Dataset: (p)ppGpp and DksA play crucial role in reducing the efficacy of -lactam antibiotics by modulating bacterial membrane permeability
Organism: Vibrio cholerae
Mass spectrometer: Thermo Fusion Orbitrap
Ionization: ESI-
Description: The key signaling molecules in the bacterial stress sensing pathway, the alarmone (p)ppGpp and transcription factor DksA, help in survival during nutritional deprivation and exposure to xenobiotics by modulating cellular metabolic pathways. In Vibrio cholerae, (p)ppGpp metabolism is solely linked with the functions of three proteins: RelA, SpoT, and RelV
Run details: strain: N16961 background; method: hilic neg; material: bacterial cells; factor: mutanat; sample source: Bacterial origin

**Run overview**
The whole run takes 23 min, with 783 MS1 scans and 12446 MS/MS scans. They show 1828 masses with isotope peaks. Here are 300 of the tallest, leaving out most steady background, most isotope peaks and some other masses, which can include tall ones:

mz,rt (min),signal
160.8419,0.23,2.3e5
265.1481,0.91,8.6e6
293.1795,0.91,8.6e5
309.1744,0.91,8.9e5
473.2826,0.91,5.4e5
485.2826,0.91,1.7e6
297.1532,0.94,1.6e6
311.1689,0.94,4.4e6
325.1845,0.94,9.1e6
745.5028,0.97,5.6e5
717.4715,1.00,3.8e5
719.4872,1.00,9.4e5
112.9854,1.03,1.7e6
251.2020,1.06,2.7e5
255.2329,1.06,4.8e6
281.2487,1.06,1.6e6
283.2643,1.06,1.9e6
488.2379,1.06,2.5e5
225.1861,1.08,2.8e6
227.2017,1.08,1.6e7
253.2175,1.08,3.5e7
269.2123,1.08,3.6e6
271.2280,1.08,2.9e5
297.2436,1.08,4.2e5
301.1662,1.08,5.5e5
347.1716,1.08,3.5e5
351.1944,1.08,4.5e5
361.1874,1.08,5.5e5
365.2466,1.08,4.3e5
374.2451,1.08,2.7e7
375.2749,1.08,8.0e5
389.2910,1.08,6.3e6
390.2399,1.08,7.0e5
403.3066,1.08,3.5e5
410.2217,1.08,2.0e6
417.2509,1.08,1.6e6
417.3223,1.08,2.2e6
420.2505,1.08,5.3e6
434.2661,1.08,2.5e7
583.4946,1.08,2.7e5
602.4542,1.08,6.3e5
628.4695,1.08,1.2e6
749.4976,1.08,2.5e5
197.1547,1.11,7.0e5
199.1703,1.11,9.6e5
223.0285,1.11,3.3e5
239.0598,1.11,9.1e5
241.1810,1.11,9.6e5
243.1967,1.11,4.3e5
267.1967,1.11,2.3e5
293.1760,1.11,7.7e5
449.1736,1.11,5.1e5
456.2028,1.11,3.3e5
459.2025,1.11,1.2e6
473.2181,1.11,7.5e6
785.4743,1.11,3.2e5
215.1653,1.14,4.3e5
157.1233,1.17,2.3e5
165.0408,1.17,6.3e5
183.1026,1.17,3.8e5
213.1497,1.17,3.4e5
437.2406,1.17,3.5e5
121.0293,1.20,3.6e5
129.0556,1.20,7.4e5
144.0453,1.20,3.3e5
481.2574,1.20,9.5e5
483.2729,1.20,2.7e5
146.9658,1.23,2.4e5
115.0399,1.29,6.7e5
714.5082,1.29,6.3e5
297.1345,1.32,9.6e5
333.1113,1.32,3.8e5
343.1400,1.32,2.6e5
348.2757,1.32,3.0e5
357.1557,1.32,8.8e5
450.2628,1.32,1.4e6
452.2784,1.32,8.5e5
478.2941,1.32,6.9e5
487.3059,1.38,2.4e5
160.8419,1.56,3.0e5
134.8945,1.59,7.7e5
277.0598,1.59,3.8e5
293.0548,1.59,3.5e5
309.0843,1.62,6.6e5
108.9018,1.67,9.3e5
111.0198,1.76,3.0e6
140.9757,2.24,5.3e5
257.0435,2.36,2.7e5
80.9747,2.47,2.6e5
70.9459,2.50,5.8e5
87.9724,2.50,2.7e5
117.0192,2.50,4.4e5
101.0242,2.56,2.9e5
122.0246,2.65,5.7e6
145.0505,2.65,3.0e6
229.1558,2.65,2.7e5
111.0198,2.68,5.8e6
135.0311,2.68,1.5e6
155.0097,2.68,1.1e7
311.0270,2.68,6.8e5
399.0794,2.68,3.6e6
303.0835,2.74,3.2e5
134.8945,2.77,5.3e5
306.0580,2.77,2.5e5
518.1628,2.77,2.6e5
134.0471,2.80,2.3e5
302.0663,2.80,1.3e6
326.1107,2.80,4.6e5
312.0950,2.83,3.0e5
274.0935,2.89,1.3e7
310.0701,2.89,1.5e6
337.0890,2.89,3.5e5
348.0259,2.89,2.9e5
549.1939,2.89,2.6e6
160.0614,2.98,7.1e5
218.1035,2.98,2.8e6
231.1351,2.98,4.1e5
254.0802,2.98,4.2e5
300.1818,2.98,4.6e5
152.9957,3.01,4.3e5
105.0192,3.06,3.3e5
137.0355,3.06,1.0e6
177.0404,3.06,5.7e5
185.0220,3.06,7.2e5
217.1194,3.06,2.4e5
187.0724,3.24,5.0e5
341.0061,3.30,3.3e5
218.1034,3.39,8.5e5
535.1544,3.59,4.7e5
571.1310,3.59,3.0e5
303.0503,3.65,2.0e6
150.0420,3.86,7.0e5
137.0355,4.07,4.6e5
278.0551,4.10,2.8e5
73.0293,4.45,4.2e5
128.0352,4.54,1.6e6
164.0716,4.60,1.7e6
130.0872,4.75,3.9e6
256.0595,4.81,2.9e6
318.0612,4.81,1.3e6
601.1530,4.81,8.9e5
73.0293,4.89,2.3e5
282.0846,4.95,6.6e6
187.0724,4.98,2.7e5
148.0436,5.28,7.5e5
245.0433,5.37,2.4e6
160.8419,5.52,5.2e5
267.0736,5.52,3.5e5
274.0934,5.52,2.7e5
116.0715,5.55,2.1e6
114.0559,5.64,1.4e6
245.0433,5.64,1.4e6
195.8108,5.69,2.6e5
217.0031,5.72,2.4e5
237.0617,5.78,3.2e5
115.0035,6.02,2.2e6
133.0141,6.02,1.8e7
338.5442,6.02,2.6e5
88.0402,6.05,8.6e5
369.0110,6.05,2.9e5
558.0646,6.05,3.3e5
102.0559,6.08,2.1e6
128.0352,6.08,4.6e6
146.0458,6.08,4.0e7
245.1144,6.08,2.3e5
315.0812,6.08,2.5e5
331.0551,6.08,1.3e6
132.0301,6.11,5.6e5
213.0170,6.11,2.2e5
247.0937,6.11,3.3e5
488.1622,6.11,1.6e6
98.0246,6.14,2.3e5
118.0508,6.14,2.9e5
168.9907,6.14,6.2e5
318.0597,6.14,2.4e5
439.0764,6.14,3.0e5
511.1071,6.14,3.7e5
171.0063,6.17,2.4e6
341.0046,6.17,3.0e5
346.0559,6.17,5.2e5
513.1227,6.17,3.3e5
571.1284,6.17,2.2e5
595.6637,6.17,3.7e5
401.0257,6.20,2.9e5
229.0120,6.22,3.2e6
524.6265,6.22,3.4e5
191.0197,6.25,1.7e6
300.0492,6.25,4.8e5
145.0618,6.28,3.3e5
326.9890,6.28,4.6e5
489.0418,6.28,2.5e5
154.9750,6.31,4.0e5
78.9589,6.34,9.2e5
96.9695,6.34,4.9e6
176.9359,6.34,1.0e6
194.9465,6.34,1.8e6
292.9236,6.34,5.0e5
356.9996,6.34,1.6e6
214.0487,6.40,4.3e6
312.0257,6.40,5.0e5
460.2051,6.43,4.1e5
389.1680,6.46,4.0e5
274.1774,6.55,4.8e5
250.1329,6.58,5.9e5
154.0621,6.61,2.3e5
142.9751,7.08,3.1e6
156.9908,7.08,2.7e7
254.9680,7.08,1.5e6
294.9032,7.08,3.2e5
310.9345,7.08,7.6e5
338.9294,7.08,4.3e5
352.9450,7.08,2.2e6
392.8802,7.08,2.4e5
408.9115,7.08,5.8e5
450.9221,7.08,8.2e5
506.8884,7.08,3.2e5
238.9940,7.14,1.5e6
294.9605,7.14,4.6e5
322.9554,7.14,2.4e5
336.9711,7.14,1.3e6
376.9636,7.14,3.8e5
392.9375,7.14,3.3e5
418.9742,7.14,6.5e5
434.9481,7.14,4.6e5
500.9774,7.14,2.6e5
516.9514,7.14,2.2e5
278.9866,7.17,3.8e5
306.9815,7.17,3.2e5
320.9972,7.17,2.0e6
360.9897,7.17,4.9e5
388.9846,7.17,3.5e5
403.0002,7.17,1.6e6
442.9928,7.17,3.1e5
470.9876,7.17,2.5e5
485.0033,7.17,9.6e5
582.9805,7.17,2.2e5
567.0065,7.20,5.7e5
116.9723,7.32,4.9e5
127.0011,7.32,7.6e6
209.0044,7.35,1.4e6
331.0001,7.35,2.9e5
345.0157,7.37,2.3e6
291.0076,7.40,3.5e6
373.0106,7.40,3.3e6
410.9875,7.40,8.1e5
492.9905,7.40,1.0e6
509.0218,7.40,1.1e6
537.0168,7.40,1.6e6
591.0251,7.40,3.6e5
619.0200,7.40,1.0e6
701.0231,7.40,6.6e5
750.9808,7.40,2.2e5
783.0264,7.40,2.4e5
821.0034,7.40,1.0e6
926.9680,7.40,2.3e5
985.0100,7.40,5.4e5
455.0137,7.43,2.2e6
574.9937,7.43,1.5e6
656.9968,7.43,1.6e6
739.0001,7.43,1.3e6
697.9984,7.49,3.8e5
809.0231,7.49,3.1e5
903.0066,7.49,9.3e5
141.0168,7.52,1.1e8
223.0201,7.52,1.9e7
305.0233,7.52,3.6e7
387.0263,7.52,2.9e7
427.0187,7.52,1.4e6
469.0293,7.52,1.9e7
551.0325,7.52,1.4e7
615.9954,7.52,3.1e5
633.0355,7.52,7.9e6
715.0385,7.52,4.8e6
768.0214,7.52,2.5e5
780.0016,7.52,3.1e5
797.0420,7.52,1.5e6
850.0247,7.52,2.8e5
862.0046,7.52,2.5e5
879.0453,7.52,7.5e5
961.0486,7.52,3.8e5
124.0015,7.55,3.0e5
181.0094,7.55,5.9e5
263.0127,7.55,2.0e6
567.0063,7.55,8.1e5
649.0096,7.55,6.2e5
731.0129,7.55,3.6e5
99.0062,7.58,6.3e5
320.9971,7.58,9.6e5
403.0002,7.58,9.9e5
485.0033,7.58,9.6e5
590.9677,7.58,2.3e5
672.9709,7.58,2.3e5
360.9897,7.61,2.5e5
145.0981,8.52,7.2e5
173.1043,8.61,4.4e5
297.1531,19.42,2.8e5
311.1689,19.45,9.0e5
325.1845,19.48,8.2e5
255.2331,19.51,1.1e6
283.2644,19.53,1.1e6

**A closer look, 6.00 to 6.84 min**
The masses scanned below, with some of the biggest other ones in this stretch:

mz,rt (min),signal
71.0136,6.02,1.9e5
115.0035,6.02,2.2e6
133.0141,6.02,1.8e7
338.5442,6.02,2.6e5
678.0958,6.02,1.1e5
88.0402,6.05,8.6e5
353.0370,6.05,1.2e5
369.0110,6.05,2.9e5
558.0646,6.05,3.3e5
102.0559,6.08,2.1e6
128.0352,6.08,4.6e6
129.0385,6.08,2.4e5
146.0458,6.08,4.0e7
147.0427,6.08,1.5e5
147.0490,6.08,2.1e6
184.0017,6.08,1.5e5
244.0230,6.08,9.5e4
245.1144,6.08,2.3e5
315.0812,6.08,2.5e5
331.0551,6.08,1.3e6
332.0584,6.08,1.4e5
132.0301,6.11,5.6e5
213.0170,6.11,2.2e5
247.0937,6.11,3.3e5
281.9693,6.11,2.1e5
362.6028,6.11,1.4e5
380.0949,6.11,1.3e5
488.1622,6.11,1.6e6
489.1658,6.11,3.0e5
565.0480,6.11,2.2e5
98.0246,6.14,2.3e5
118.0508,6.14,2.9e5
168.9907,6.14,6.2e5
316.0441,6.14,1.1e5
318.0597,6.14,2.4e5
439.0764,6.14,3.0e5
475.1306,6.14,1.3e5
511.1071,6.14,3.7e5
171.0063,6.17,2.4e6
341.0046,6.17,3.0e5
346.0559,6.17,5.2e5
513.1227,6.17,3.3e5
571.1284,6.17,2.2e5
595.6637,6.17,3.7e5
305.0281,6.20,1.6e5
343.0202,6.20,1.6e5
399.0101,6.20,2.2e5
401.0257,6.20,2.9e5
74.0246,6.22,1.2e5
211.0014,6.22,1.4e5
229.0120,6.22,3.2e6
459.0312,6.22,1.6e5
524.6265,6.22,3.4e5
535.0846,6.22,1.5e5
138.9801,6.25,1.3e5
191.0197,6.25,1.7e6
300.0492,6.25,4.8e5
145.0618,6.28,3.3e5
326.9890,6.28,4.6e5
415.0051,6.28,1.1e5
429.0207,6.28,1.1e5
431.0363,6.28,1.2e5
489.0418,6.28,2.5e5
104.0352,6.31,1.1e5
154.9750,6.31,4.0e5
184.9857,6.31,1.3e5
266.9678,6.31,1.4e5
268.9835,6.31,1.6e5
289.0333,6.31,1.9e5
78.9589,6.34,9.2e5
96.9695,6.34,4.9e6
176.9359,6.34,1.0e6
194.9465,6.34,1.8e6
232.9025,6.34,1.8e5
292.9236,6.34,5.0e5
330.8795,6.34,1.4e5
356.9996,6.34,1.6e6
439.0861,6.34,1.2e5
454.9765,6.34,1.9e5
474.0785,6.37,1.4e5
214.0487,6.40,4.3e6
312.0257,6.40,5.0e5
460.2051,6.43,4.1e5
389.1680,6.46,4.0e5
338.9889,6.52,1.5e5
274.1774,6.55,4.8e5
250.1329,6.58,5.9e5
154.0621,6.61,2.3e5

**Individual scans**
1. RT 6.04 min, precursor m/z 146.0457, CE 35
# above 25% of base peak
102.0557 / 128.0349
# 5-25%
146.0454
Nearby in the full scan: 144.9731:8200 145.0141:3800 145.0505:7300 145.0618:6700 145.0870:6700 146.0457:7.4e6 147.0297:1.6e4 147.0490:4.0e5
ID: Ion formula C5H8NO4-; adduct and structure open.
Peak formulas, by exact mass: 146.0454 C5H8NO4- (precursor); 128.0349 C5H6NO3-; 102.0557 C4H8NO2-

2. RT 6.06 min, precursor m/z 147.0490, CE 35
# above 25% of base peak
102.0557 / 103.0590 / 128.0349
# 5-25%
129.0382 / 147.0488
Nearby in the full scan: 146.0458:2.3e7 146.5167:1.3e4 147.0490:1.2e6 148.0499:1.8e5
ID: Likely glutamic acid, NC(CCC(=O)O)C(=O)O (C5H9NO4, [M-H]-). Likely class: Carboxylic acids and derivatives. What was isolated is the M+1 isotope of that ion.

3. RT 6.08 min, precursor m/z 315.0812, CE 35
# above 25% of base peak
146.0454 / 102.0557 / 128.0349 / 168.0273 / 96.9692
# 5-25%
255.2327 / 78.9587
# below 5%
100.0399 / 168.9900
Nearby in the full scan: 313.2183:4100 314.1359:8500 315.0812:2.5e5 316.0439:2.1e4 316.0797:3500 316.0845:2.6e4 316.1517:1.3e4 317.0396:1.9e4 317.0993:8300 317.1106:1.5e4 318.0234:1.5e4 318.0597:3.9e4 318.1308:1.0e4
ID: Ion formula C10H16N2NaO8-; adduct and structure open. Likely class: Carboxylic acids and derivatives. Another ion of the same compound would help confirm this.
Peak formulas, by exact mass: 168.0273 C5H7NNaO4-; 146.0454 C5H8NO4-; 128.0349 C5H6NO3-; 102.0557 C4H8NO2-; 100.0399 C4H6NO2-

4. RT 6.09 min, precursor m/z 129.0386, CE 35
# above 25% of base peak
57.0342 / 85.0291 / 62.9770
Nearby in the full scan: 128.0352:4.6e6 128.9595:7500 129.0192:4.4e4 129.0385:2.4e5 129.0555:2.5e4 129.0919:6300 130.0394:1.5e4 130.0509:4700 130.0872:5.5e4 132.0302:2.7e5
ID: Tentative composition C5H6NO3-. What was isolated is the M+1 isotope of that ion.

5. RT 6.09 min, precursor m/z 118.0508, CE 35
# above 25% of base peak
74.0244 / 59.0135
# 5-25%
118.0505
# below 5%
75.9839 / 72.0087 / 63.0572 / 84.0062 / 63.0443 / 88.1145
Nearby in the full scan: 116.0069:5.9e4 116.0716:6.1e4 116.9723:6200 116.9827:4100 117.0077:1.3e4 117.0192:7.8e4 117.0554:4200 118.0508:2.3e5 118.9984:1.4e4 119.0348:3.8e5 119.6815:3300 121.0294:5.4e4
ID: Ion formula C4H8NO3-; adduct and structure open. Likely class: Carboxylic acids and derivatives.
Peak formulas, by exact mass: 118.0505 C4H8NO3- (precursor); 74.0244 C2H4NO2-; 59.0135 C2H3O2-

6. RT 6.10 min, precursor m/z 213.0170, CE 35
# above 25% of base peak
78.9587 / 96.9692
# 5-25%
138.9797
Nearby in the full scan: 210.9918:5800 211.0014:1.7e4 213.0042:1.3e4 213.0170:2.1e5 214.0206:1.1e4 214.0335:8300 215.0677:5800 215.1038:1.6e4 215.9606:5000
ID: Ion formula C5H10O7P-; adduct and structure open.
Peak formulas, by exact mass: 138.9797 C2H4O5P-; 96.9692 H2O4P-; 78.9587 O3P-

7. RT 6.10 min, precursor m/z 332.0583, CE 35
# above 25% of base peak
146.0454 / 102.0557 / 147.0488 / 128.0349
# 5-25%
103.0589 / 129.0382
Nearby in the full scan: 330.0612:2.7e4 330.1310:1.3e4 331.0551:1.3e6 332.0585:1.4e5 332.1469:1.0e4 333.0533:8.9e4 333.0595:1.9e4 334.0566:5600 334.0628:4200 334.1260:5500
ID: Tentative composition C10H13N5O6P-. What was isolated is the M+2 isotope of that ion.

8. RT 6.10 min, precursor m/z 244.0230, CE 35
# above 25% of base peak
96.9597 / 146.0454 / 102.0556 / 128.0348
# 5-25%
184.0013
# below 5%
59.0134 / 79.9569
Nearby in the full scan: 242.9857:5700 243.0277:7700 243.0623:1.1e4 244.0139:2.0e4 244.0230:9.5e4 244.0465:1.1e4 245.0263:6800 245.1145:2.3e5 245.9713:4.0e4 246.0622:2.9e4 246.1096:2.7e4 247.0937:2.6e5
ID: Tentative composition C5H11NO8P-. Another ion of the same compound would help confirm this.
Peak formulas, by exact mass: 184.0013 C3H7NO6P-; 146.0454 C5H8NO4-; 128.0348 C5H6NO3-; 102.0556 C4H8NO2-

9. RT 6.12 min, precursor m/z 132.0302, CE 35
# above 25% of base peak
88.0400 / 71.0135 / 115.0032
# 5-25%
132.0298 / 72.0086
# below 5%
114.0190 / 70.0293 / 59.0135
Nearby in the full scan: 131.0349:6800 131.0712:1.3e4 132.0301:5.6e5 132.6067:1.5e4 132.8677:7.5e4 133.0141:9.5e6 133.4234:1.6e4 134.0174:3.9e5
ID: Aspartic acid, NC(CC(=O)O)C(=O)O; C4H7NO4, [M-H]-. No standard was run.
Peak formulas, by exact mass: 132.0298 C4H6NO4- (precursor); 115.0032 C4H3O4-; 88.0400 C3H6NO2-; 72.0086 C2H2NO2-; 71.0135 C3H3O2-
Structure candidates for C4H7NO4 [M-H]-, most likely first: 97% Aspartic acid, NC(CC(=O)O)C(=O)O; 3% not listed

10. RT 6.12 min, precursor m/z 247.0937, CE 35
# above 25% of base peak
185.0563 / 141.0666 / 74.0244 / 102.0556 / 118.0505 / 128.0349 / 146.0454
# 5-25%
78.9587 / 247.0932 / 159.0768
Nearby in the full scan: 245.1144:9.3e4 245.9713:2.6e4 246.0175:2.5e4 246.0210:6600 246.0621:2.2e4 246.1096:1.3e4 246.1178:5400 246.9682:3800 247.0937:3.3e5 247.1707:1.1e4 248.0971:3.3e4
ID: Ion C9H15N2O6-, likely [M-H]- of C9H16N2O6; structure open. Likely class: Carboxylic acids and derivatives.
Peak formulas, by exact mass: 247.0932 C9H15N2O6- (precursor); 185.0563 C7H9N2O4-; 159.0768 C6H11N2O3-; 146.0454 C5H8NO4-; 141.0666 C6H9N2O2-; 128.0349 C5H6NO3-; 118.0505 C4H8NO3-; 102.0556 C4H8NO2-; 74.0244 C2H4NO2-
Structure candidates for C9H16N2O6 [M-H]-, most likely first: 18% Thr-Glu, CC(O)C(N)C(=O)NC(CCC(=O)O)C(=O)O; 12% Glu-Thr, CC(O)C(NC(=O)C(N)CCC(=O)O)C(=O)O; 70% not listed

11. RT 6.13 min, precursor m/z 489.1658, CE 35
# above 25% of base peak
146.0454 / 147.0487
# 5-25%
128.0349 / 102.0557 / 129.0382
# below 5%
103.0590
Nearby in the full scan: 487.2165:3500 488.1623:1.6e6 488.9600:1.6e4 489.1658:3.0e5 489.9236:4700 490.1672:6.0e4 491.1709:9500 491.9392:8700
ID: No annotation.

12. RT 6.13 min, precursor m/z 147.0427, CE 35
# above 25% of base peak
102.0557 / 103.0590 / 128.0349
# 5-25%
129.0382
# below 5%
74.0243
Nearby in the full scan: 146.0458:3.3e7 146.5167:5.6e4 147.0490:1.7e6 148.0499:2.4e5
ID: Not annotated. The spectrum may be mixed.

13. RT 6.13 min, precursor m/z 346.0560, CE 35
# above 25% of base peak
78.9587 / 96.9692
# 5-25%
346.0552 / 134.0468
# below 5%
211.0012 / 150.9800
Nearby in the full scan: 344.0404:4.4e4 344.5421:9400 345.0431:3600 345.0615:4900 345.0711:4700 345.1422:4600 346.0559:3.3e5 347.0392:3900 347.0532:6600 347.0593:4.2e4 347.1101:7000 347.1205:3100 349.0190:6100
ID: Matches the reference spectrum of adenosine 5'-monophosphate. Formula C10H14N5O7P, ion [M-H]-, structure Nc1ncnc2c1ncn2C1OC(COP(=O)(O)O)C(O)C1O. Ambiguous: 3'-AMP (Nc1ncnc2c1ncn2C1OC(CO)C(OP(=O)(O)O)C1O) fits too.
Peak formulas, by exact mass: 346.0552 C10H13N5O7P- (precursor); 134.0468 C5H4N5-; 96.9692 H2O4P-; 78.9587 O3P-

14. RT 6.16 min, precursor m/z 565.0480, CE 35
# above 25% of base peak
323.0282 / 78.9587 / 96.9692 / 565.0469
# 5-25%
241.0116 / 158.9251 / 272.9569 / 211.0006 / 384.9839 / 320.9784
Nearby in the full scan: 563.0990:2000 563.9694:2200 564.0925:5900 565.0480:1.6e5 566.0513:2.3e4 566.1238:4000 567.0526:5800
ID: C15H24N2O17P2, seen as [M-H]-. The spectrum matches Uridine diphosphate glucose, O=c1nc(O)ccn1C1OC(COP(=O)(O)OP(=O)(O)OC2OC(CO)C(O)C(O)C2O)C(O)C1O (MSI level 2). Stereochemistry is not determined.
Peak formulas, by exact mass: 565.0469 C15H23N2O17P2- (precursor); 384.9839 C9H11N2O11P2-; 241.0116 C6H10O8P-; 211.0006 C5H8O7P-; 96.9692 H2O4P-; 78.9587 O3P-

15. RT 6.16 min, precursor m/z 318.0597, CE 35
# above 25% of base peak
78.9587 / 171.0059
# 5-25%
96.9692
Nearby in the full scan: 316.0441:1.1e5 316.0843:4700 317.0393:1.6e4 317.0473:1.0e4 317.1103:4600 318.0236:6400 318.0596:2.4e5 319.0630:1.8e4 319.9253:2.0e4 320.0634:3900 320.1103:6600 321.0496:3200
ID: Ion C8H17NO10P-, likely [M-H]- of C8H18NO10P; structure open.
Peak formulas, by exact mass: 171.0059 C3H8O6P-; 96.9692 H2O4P-; 78.9587 O3P-

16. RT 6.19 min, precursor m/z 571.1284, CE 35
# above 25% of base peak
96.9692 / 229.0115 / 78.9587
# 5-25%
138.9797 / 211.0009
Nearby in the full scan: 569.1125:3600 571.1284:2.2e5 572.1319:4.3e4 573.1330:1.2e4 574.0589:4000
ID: Tentative composition C17H32O19P-. Another ion of the same compound would help confirm this.
Peak formulas, by exact mass: 229.0115 C5H10O8P-; 211.0009 C5H8O7P-; 138.9797 C2H4O5P-; 96.9692 H2O4P-; 78.9587 O3P-

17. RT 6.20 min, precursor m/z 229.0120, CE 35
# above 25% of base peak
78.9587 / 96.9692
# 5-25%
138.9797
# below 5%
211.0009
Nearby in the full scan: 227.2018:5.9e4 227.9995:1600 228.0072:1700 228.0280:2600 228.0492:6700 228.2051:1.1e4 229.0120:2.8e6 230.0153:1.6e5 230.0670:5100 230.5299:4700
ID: Ion formula C5H10O8P-; adduct and structure open.
Peak formulas, by exact mass: 211.0009 C5H8O7P-; 138.9797 C2H4O5P-; 96.9692 H2O4P-; 78.9587 O3P-

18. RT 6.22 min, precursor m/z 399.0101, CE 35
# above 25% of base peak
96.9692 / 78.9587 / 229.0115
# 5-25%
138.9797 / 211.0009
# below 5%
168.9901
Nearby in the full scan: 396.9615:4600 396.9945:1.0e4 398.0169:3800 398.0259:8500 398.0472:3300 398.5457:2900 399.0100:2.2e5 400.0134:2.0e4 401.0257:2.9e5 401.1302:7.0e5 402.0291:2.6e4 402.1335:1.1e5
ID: Ion C8H17O14P2-, likely [M-H]- of C8H18O14P2; structure open.
Peak formulas, by exact mass: 229.0115 C5H10O8P-; 211.0009 C5H8O7P-; 138.9797 C2H4O5P-; 96.9692 H2O4P-; 78.9587 O3P-
Structure candidates for C8H18O14P2 [M-H]-, most likely first: 19% O=C(C(O)C(O)COP(=O)(O)O)C(O)C(O)C(O)COP(=O)(O)O (in silico); 4% O=P(O)(O)OCC(O)C(O)C1OC(OP(=O)(O)O)C(O)C(O)C1O; 77% not listed

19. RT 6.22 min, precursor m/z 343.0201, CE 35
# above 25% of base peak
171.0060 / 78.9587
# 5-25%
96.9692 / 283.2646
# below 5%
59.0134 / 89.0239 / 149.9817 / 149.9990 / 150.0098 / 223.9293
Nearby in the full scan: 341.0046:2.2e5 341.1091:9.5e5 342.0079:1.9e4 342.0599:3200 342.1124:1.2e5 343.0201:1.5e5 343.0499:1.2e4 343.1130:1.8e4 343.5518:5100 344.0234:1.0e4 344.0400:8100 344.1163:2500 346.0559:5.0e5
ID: Tentative composition C6H17O12P2-.
Peak formulas, by exact mass: 171.0060 C3H8O6P-; 96.9692 H2O4P-; 78.9587 O3P-; 59.0134 C2H3O2-

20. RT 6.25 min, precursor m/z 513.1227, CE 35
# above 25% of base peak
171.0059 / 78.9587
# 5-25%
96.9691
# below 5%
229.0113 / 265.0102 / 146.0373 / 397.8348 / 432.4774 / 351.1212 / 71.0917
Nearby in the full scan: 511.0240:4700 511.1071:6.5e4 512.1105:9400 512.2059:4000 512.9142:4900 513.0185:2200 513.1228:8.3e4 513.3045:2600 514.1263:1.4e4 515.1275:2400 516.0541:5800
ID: Formula only (level 4): ion C15H30O17P-; adduct uncertain.
Peak formulas, by exact mass: 229.0113 C5H10O8P-; 171.0059 C3H8O6P-; 96.9691 H2O4P-; 78.9587 O3P-

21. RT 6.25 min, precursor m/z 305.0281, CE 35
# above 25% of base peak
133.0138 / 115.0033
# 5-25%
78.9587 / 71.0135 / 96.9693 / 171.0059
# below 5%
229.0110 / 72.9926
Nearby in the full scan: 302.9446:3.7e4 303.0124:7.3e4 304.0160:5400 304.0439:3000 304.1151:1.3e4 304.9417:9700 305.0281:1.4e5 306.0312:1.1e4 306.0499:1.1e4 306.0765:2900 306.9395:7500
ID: Tentative composition C7H14O11P-.
Peak formulas, by exact mass: 171.0059 C3H8O6P-; 133.0138 C4H5O5-; 115.0033 C4H3O4-; 96.9693 H2O4P-; 78.9587 O3P-; 71.0135 C3H3O2-

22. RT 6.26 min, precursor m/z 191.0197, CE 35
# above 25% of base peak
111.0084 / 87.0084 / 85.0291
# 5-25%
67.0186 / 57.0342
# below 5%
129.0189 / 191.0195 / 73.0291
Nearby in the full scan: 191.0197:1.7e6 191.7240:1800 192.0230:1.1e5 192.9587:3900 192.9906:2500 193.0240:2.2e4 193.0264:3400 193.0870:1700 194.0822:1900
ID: [M-H]-, C6H8O7, O=C(O)CC(O)(CC(=O)O)C(=O)O, Citric acid [level 2].
Peak formulas, by exact mass: 191.0195 C6H7O7- (precursor); 129.0189 C5H5O4-; 111.0084 C5H3O3-; 87.0084 C3H3O3-; 85.0291 C4H5O2-; 67.0186 C4H3O-; 57.0342 C3H5O-

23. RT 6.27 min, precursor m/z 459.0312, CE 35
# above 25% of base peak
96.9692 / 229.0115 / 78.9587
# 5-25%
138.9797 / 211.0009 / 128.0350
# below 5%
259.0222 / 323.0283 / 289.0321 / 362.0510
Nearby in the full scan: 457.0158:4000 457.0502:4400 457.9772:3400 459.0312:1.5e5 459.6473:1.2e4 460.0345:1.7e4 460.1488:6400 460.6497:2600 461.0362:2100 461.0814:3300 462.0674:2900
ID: Ion formula C10H21O16P2-; adduct and structure open.
Peak formulas, by exact mass: 259.0222 C6H12O9P-; 229.0115 C5H10O8P-; 211.0009 C5H8O7P-; 138.9797 C2H4O5P-; 96.9692 H2O4P-; 78.9587 O3P-

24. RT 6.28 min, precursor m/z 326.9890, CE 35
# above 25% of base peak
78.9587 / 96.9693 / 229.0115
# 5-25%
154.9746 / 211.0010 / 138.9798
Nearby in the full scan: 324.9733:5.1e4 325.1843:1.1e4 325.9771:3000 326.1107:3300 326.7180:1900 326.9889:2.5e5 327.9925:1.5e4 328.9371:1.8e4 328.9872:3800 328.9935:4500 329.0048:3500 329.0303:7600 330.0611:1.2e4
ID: Ion formula C5H13O12P2-; adduct and structure open.
Peak formulas, by exact mass: 229.0115 C5H10O8P-; 154.9746 C2H4O6P-; 138.9798 C2H4O5P-; 96.9693 H2O4P-; 78.9587 O3P-

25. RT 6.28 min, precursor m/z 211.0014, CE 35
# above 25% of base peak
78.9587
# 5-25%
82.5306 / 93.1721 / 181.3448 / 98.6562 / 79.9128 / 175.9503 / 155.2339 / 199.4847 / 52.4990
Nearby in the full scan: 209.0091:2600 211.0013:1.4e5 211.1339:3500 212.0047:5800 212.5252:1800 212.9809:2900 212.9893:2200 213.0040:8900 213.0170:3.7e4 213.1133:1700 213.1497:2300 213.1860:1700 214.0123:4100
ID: Comes out with scan 23, which has this ion among its fragments, so it may be a piece broken off in the ion source. Going by this scan only: Ion C5H8O7P-, likely [M-H]- of C5H9O7P; structure open. Some main peaks are unassigned, so the spectrum may be mixed.

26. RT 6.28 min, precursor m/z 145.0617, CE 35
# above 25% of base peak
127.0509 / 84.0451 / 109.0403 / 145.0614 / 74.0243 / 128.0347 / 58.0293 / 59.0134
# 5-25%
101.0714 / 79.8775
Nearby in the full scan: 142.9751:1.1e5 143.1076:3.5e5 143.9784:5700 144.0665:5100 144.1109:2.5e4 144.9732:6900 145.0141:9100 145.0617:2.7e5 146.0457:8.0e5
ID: Glutamine, C5H10N2O3, [M-H]-, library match (level 2). SMILES N=C(O)CCC(N)C(=O)O.
Peak formulas, by exact mass: 145.0614 C5H9N2O3- (precursor); 128.0347 C5H6NO3-; 127.0509 C5H7N2O2-; 109.0403 C5H5N2O-; 101.0714 C4H9N2O-; 84.0451 C4H6NO-; 74.0243 C2H4NO2- glycinate

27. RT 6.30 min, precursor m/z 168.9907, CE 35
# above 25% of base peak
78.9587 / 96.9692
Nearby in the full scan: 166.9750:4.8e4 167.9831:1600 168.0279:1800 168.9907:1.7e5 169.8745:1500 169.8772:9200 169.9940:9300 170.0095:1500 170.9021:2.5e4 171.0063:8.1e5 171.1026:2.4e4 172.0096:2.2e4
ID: Ion C3H6O6P-, likely [M-H]- of C3H7O6P; structure open.
Peak formulas, by exact mass: 96.9692 H2O4P-; 78.9587 O3P-
Structure candidates for C3H7O6P [M-H]-, most likely first: 26% Dihydroxyacetone phosphate, O=C(CO)COP(=O)(O)O; 24% Glyceraldehyde 3-phosphate, O=CC(O)COP(=O)(O)O; 50% not listed

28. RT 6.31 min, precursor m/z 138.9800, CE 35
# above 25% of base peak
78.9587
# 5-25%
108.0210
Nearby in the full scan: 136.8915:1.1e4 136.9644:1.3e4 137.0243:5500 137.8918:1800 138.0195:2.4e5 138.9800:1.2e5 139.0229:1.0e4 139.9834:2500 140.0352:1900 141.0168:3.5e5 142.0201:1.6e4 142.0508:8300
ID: Elutes with scan 23, whose fragments include this mass, so it may be a piece broken off in the ion source. Going by this scan only: Ion formula C2H4O5P-; adduct and structure open.
Peak formulas, by exact mass: 78.9587 O3P-

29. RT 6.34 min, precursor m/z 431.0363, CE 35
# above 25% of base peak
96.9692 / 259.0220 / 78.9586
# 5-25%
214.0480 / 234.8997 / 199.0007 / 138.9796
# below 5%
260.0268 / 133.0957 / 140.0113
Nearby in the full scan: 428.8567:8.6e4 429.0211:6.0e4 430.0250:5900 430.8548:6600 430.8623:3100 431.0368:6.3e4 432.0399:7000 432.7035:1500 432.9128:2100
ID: Ranked ion formulas (unconfirmed): C21H16ClO6S- 0.21.

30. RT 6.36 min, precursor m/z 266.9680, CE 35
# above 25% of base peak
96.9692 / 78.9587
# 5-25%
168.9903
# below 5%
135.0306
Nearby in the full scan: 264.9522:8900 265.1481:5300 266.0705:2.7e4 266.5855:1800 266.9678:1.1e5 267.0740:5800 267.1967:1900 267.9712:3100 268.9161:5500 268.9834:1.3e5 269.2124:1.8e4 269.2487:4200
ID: Ion C3H9O10P2-, likely [M-H]- of C3H10O10P2; structure open.
Peak formulas, by exact mass: 168.9903 C3H6O6P-; 96.9692 H2O4P-; 78.9587 O3P-
Structure candidates for C3H10O10P2 [M-H]-, most likely first: 24% (1,2-dihydroxy-3-phosphonooxypropyl) dihydrogen phosphate, O=P(O)(O)OCC(O)C(O)OP(=O)(O)O; 7% O=P(O)(O)OCC(O)(O)COP(=O)(O)O (in silico); 69% not listed

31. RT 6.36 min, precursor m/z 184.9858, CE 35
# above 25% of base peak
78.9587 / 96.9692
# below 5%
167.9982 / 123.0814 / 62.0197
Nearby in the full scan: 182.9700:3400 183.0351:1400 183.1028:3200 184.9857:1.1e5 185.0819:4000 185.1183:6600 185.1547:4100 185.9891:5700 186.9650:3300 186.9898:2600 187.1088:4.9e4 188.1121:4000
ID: Ion formula C3H6O7P-; adduct and structure open.
Peak formulas, by exact mass: 96.9692 H2O4P-; 78.9587 O3P-

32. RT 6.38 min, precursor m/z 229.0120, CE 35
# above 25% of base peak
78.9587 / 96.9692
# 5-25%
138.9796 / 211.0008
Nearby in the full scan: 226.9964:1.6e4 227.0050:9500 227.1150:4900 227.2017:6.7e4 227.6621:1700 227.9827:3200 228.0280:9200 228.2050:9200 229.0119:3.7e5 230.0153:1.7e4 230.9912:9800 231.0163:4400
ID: Ion formula C5H10O8P-; adduct and structure open.
Peak formulas, by exact mass: 211.0008 C5H8O7P-; 138.9796 C2H4O5P-; 96.9692 H2O4P-; 78.9587 O3P-

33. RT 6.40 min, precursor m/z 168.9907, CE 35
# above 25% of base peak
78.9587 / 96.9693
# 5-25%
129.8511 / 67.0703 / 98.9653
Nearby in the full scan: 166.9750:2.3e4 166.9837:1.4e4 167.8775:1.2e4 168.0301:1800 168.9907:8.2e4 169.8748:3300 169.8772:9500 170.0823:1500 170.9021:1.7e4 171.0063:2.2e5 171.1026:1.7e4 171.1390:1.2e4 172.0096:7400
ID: Ion C3H6O6P-, likely [M-H]- of C3H7O6P; structure open.
Peak formulas, by exact mass: 96.9693 H2O4P-; 78.9587 O3P-
Structure candidates for C3H7O6P [M-H]-, most likely first: 26% Dihydroxyacetone phosphate, O=C(CO)COP(=O)(O)O; 23% Glyceraldehyde 3-phosphate, O=CC(O)COP(=O)(O)O; 7% 2-phosphonooxypropanoic acid, CC(OP(=O)(O)O)C(=O)O; 44% not listed

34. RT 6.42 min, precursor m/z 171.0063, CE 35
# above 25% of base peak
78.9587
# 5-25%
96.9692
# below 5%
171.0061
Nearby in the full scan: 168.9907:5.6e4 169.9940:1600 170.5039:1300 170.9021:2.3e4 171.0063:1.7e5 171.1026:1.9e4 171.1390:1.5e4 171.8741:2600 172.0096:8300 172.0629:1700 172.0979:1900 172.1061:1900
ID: Ion formula C3H8O6P-; adduct and structure open.
Peak formulas, by exact mass: 171.0061 C3H8O6P- (precursor); 96.9692 H2O4P-; 78.9587 O3P-

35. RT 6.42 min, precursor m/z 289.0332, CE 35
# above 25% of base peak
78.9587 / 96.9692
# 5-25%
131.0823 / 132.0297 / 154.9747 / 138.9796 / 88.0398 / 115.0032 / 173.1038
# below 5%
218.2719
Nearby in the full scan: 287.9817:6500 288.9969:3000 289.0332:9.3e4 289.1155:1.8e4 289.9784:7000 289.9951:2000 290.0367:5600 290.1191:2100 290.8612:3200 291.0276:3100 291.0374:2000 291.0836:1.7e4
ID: Ion C7H14O10P-, likely [M-H]- of C7H15O10P; structure open. Likely class: Organooxygen compounds.
Peak formulas, by exact mass: 154.9747 C2H4O6P-; 138.9796 C2H4O5P-; 115.0032 C4H3O4-; 96.9692 H2O4P-; 78.9587 O3P-
Structure candidates for C7H15O10P [M-H]-, most likely first: 49% Sedoheptulose 7-phosphate, O=C(CO)C(O)C(O)C(O)C(O)COP(=O)(O)O; 4% O=P(O)(O)OCC1OC(O)(CO)C(O)C(O)C1O; 47% not listed

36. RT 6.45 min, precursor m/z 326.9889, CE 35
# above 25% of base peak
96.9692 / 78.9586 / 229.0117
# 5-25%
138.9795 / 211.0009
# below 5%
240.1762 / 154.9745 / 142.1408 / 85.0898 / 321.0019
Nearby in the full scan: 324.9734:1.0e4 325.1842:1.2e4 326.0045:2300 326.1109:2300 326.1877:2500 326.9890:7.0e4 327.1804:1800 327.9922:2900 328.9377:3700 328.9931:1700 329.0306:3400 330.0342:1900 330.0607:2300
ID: Ion formula C5H13O12P2-; adduct and structure open.
Peak formulas, by exact mass: 229.0117 C5H10O8P-; 154.9745 C2H4O6P-; 138.9795 C2H4O5P-; 96.9692 H2O4P-; 78.9586 O3P-

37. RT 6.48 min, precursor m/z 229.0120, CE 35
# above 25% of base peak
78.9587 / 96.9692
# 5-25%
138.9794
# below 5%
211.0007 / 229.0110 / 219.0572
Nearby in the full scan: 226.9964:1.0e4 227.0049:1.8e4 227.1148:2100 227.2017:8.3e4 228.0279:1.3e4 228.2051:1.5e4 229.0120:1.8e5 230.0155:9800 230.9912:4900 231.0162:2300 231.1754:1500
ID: Ion formula C5H10O8P-; adduct and structure open.
Peak formulas, by exact mass: 229.0110 C5H10O8P- (precursor); 211.0007 C5H8O7P-; 138.9794 C2H4O5P-; 96.9692 H2O4P-; 78.9587 O3P-

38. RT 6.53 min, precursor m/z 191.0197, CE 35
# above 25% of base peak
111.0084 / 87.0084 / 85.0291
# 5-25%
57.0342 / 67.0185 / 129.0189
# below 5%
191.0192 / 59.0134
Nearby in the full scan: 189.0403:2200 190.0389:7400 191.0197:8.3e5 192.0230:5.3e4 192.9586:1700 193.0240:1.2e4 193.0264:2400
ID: Putatively Citric acid (C6H8O7, [M-H]-): O=C(O)CC(O)(CC(=O)O)C(=O)O.
Peak formulas, by exact mass: 191.0192 C6H7O7- (precursor); 129.0189 C5H5O4-; 111.0084 C5H3O3-; 87.0084 C3H3O3-; 85.0291 C4H5O2-; 67.0185 C4H3O-; 59.0134 C2H3O2- acetate or sugar cross-ring ion; 57.0342 C3H5O-

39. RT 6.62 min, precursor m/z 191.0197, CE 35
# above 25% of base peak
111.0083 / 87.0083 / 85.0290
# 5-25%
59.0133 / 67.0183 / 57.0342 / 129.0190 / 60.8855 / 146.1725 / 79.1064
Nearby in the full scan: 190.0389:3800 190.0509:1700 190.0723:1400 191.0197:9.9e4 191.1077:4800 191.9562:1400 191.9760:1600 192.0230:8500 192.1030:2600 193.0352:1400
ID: [M-H]- of Citric acid (C6H8O7); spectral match. O=C(O)CC(O)(CC(=O)O)C(=O)O.
Peak formulas, by exact mass: 129.0190 C5H5O4-; 111.0083 C5H3O3-; 87.0083 C3H3O3-; 85.0290 C4H5O2-; 67.0183 C4H3O-; 59.0133 C2H3O2- acetate or sugar cross-ring ion; 57.0342 C3H5O-

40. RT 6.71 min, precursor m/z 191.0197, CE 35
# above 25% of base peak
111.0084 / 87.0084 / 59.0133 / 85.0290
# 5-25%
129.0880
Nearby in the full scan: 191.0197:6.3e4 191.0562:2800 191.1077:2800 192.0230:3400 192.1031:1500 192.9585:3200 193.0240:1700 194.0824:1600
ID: Citric acid, O=C(O)CC(O)(CC(=O)O)C(=O)O; C6H8O7, [M-H]-. No standard was run.
Peak formulas, by exact mass: 111.0084 C5H3O3-; 87.0084 C3H3O3-; 85.0290 C4H5O2-; 59.0133 C2H3O2- acetate or sugar cross-ring ion
Structure candidates for C6H8O7 [M-H]-, most likely first: 92% Citric acid, O=C(O)CC(O)(CC(=O)O)C(=O)O; 8% not listed

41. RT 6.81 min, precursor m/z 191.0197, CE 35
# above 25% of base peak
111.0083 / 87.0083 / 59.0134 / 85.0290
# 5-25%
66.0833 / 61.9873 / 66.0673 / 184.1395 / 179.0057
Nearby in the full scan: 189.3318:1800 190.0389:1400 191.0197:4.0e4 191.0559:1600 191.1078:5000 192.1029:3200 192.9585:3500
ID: Ion formula C6H7O7-; adduct and structure open.
Peak formulas, by exact mass: 111.0083 C5H3O3-; 87.0083 C3H3O3-; 85.0290 C4H5O2-; 59.0134 C2H3O2-

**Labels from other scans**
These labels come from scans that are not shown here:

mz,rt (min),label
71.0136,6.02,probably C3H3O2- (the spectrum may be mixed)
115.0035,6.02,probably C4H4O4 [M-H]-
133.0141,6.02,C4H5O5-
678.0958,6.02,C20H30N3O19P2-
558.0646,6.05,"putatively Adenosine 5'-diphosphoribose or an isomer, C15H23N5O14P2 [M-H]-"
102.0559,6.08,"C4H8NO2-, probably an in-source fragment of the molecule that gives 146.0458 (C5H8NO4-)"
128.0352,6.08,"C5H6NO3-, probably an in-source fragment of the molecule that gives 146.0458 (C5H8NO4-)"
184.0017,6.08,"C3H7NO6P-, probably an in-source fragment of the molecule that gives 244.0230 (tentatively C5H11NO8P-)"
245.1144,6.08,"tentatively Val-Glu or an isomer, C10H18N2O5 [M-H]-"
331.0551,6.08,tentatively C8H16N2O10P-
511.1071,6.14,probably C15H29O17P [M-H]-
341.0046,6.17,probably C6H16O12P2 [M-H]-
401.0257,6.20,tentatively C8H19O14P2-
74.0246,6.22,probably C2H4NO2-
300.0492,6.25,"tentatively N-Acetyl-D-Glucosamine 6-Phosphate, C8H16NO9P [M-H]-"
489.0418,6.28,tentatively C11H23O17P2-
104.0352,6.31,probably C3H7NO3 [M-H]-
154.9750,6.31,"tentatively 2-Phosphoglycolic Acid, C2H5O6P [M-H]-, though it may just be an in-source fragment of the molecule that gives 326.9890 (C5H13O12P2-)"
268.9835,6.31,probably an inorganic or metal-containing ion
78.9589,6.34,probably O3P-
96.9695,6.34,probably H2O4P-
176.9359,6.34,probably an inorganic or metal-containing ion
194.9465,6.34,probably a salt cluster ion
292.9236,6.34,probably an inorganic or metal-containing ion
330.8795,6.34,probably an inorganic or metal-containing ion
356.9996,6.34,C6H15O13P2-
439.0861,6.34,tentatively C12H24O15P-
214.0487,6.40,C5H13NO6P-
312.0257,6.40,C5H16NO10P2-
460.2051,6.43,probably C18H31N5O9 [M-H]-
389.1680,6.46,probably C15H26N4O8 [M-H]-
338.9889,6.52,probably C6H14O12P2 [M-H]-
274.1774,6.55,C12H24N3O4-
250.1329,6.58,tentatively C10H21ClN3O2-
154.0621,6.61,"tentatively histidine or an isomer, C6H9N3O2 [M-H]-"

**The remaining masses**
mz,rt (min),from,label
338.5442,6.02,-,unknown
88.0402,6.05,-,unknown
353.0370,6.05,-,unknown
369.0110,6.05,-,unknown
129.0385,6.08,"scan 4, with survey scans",probably an isotope peak of 128.0352
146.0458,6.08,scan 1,C5H8NO4-
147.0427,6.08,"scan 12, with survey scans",probably an isotope peak of 146.0458
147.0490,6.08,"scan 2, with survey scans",probably an isotope peak of 146.0458
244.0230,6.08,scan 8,tentatively C5H11NO8P-
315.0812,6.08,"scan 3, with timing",probably [M-H+HCOONa]- of the molecule that gives 247.0937 (C9H16N2O6)
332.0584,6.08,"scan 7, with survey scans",probably an isotope peak of 331.0551
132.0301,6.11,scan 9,"Aspartic acid, C4H7NO4 [M-H]-"
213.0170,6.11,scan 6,C5H10O7P-
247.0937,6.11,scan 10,probably C9H16N2O6 [M-H]-
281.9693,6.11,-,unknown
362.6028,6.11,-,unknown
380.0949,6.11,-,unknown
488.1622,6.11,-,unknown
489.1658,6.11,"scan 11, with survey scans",probably an isotope peak of 488.1622
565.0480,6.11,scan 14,"putatively Uridine diphosphate glucose or an isomer, C15H24N2O17P2 [M-H]-"
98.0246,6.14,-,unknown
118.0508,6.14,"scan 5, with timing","C4H8NO3-, probably an in-source fragment of the molecule that gives 247.0937 (C9H16N2O6)"
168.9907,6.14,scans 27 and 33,probably C3H7O6P [M-H]-
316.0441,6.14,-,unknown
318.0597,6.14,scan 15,probably C8H18NO10P [M-H]-
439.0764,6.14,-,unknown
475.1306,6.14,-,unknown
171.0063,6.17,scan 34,C3H8O6P-
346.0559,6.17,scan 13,"putatively adenosine 5'-monophosphate or an isomer, C10H14N5O7P [M-H]-"
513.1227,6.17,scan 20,C15H30O17P-
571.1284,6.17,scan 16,tentatively C17H32O19P-
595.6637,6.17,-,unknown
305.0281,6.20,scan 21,tentatively C7H14O11P-
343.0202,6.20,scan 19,tentatively C6H17O12P2-
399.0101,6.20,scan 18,probably C8H18O14P2 [M-H]-
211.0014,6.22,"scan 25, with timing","C5H8O7P-, probably an in-source fragment of the molecule that gives 459.0312 (C10H21O16P2-)"
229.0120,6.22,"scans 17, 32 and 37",C5H10O8P-
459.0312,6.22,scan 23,C10H21O16P2-
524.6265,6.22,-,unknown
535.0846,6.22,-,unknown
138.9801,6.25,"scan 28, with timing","C2H4O5P-, probably an in-source fragment of the molecule that gives 326.9890 (C5H13O12P2-)"
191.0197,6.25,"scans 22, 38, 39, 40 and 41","putatively Citric acid, C6H8O7 [M-H]-"
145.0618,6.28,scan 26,"putatively Glutamine, C5H10N2O3 [M-H]-"
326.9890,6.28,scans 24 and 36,C5H13O12P2-
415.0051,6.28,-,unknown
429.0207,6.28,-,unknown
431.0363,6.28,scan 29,unknown
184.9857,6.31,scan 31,C3H6O7P-
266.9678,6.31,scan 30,probably C3H10O10P2 [M-H]-
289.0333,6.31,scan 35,probably C7H15O10P [M-H]-
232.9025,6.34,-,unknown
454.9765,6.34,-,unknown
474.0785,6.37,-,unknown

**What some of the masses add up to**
- At 6.11 min, 3 masses probably come from one molecule, C9H16N2O6: 247.0937 [M-H]-, 315.0812 [M-H+HCOONa]- and 118.0508 fragment.